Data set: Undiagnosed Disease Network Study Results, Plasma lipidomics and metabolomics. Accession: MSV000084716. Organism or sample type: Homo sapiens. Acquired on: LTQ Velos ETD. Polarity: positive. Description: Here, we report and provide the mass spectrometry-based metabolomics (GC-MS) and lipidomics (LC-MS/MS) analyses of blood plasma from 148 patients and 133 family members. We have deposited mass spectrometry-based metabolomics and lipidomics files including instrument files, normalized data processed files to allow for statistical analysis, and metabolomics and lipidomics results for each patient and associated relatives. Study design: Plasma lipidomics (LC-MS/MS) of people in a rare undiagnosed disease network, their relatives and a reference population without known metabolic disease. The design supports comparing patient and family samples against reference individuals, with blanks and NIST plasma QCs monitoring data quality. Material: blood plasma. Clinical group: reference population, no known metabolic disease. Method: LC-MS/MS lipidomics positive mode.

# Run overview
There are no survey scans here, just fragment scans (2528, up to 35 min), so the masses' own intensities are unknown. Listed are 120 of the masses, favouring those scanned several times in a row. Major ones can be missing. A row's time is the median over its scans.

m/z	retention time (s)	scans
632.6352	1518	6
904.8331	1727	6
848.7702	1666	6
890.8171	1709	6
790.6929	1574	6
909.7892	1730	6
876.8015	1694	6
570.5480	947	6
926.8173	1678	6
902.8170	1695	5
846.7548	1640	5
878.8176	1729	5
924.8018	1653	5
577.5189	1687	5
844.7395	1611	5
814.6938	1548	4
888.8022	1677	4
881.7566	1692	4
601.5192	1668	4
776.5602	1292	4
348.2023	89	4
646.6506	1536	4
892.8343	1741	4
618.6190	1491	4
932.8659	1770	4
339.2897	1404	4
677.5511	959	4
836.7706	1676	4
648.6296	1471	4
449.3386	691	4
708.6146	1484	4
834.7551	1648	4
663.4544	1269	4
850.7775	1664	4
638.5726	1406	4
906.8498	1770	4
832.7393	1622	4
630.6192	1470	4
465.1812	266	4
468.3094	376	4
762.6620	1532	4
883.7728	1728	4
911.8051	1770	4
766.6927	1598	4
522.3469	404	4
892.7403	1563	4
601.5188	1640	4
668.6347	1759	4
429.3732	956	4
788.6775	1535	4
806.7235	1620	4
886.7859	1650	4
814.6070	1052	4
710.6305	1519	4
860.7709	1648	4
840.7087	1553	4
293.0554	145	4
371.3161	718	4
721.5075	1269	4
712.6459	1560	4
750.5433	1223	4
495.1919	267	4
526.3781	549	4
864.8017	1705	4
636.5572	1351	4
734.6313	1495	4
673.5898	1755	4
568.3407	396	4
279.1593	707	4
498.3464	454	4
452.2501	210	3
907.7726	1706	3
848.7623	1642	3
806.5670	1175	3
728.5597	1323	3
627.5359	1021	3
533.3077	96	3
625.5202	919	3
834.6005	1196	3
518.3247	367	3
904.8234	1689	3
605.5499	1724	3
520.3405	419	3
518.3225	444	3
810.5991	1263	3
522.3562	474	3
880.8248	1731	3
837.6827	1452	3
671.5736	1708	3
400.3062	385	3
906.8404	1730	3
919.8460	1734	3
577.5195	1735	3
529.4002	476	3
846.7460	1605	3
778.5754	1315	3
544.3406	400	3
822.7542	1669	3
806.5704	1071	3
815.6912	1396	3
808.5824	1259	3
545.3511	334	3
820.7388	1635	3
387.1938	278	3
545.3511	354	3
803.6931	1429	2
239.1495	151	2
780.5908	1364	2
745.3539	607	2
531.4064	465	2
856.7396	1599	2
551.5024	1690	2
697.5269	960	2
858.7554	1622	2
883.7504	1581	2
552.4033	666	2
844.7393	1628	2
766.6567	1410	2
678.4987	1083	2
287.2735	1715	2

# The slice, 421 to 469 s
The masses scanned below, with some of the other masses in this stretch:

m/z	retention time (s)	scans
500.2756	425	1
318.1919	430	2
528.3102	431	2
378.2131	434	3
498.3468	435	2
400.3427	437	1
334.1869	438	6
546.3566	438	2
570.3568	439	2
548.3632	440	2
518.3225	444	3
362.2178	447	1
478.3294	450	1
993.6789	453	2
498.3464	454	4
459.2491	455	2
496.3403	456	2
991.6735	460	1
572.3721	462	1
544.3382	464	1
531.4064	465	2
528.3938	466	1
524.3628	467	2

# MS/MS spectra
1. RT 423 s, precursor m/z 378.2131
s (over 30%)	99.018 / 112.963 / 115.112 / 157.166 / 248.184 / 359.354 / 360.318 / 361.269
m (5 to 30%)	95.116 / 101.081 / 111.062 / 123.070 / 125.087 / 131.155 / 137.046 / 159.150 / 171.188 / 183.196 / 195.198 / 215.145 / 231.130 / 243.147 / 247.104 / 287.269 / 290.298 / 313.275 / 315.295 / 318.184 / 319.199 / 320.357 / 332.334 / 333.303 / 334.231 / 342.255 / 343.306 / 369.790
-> Tentative composition C17H32NO8+. A better scan would help confirm this.

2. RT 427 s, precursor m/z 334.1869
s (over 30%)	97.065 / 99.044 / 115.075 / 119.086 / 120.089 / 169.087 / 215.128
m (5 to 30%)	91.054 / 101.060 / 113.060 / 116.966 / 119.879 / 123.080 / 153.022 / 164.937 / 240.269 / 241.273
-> Likely formula C15H24O7 ([M+NH4]+, ion C15H28NO7+). A better scan would help confirm this.
Peak formulas, by exact mass: 91.054: C7H7+ | 97.065: C6H9O+ | 99.044: C5H7O2+ | 101.060: C5H9O2+ | 113.060: C6H9O2+ | 115.075: C6H11O2+ | 119.086: C9H11+ | 123.080: C8H11O+ | 169.087: C9H13O3+ | 215.128: C11H19O4+

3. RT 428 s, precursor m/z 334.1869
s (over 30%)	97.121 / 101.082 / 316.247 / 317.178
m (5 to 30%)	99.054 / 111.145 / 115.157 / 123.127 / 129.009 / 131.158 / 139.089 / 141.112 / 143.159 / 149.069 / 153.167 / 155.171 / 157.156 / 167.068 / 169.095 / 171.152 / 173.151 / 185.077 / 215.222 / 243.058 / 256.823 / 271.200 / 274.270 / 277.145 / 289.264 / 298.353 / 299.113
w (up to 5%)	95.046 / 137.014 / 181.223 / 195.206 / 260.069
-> Ion formula C15H28NO7+; adduct and structure open. A better scan would help confirm this.

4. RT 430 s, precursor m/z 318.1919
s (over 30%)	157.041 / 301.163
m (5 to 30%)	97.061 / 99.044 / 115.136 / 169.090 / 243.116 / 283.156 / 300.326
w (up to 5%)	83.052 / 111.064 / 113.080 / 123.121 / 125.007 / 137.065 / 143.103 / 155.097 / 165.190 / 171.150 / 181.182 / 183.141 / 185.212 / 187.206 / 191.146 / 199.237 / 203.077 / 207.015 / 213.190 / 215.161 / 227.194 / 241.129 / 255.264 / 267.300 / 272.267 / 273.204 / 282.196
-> Ion formula C15H28NO6+; adduct and structure open. A better scan would help confirm this.

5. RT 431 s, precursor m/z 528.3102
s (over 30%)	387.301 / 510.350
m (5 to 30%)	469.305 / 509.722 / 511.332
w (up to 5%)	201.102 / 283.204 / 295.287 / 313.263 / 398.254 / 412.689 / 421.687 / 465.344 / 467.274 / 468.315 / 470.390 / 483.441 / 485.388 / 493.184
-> Ion formula C27H47NO7P+; adduct and structure open. A better scan would help confirm this.

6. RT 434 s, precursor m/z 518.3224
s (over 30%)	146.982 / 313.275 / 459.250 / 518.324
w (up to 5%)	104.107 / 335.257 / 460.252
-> A weak lead: LPC 16:0, C24H50NO7P, [M+Na]+.
Peak formulas, by exact mass: 146.982: C2H5NaO4P+ | 313.275: C19H37O3+ | 459.250: C21H41NaO7P+ (loss of C3H9N) | 518.324: precursor

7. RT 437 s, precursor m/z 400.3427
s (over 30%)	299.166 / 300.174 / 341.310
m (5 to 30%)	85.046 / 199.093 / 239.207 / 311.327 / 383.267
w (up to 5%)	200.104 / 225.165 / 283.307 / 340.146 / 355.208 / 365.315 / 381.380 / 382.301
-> Ion formula C23H46NO4+; adduct and structure open. A better scan would help confirm this.

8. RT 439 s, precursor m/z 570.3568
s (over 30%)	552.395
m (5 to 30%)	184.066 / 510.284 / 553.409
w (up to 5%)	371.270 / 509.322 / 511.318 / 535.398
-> Tentative composition C30H53NO7P+. A better scan would help confirm this. Some main peaks are unassigned, so the spectrum may be mixed.

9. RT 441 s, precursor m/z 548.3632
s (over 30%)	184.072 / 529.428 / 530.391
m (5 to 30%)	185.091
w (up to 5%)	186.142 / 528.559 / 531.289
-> Ion formula C28H53NO7P+; adduct and structure open. What was isolated is the M+2 isotope of that ion.

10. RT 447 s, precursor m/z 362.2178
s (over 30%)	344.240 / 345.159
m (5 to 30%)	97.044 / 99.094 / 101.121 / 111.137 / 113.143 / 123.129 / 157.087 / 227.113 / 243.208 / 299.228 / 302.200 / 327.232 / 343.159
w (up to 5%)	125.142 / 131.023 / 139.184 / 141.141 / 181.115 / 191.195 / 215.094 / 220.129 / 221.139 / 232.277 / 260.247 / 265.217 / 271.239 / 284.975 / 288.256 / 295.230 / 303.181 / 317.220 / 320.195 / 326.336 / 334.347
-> Ion formula C17H32NO7+; adduct and structure open. A better scan would help confirm this. Some main peaks are unassigned, so the spectrum may be mixed.

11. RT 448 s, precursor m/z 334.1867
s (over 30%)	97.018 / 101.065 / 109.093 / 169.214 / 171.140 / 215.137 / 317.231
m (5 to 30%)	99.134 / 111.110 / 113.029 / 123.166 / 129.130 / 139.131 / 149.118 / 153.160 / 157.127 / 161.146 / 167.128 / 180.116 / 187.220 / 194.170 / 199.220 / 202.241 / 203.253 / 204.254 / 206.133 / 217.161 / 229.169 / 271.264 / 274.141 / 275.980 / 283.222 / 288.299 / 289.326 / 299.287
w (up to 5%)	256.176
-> Tentative composition C15H28NO7+. A better scan would help confirm this.

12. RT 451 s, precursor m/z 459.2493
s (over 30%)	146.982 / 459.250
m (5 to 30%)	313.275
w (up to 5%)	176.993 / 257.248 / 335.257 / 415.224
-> Tentatively C=COP(=O)(O)OCC(O)COC(=O)CCCCCCCCCCCCCCC or a related isomer (C21H41O7P, [M+Na]+). Likely class: Glycerophospholipids.
Chance of each structure for C21H41O7P [M+Na]+: C=COP(=O)(O)OCC(O)COC(=O)CCCCCCCCCCCCCCC 0.25 | CCCCCCCCCCCCCCCC(=O)OCC(O)COP1(=O)OCCO1 (in silico) 0.10 | other 0.65
Peak formulas, by exact mass: 146.982: C2H5NaO4P+ | 313.275: C19H37O3+ | 459.250: precursor

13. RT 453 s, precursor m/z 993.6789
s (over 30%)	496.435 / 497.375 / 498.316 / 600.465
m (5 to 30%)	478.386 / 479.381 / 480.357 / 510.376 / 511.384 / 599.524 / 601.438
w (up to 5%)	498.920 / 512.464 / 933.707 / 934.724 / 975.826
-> Tentative composition C48H101N2O14P2+. What was isolated is the M+2 isotope of that ion.

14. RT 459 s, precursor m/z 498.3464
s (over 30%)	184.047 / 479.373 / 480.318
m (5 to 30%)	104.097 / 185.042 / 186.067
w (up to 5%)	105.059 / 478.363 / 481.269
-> Tentative composition C24H51NO7P+. What was isolated is the M+2 isotope of that ion.

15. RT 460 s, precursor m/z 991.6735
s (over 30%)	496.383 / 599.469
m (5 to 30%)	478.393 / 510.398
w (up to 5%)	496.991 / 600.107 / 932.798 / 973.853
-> Ion formula C48H101N2O14P2+; adduct and structure open. A better scan would help confirm this.
Peak formulas, by exact mass: 599.469: C30H69N2O5P2+

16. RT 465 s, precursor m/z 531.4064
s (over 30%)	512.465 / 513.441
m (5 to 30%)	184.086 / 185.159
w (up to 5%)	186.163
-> Tentative composition C33H55O5+. A better scan would help confirm this. Some main peaks are unassigned, so the spectrum may be mixed.

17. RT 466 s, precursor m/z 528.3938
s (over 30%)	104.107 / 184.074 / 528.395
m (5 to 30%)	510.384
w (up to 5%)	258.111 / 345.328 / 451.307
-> Mass differences fit H2O to 510.384. Low-mass fragments fit 104.107 C5H14NO+.

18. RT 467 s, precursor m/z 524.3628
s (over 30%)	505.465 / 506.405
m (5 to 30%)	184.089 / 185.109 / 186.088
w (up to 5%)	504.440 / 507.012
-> Ion formula C26H53NO7P+; adduct and structure open. What was isolated is the M+2 isotope of that ion.

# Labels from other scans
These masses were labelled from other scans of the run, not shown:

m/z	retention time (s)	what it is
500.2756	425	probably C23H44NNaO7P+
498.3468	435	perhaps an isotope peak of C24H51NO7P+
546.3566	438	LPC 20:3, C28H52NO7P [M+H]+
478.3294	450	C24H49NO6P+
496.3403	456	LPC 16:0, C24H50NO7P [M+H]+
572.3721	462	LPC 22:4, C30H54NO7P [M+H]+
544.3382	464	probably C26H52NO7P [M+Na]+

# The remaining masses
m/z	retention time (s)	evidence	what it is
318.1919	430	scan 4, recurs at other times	probably C15H28NO6+ (perhaps background, or a peak's tail)
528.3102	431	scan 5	probably C27H47NO7P+
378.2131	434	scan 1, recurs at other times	tentatively C17H32NO8+ (perhaps background, or a peak's tail)
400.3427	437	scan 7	probably C23H46NO4+
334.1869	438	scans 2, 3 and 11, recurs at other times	probably C15H24O7 [M+NH4]+ (perhaps background, or a peak's tail)
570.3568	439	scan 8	tentatively C30H53NO7P+ (the spectrum may be mixed)
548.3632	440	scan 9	perhaps an isotope peak of C28H53NO7P+
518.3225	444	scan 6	tentatively LPC 16:0, C24H50NO7P [M+Na]+
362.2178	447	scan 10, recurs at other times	probably C17H32NO7+ (the spectrum may be mixed) (perhaps background, or a peak's tail)
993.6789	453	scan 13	perhaps an isotope peak of C48H101N2O14P2+
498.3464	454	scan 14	perhaps an isotope peak of C24H51NO7P+
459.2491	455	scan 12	tentatively C=COP(=O)(O)OCC(O)COC(=O)CCCCCCCCCCCCCCC or an isomer, C21H41O7P [M+Na]+
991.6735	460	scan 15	probably C48H101N2O14P2+
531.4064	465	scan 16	tentatively C33H55O5+ (the spectrum may be mixed)
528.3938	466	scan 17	unknown
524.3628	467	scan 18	perhaps an isotope peak of C26H53NO7P+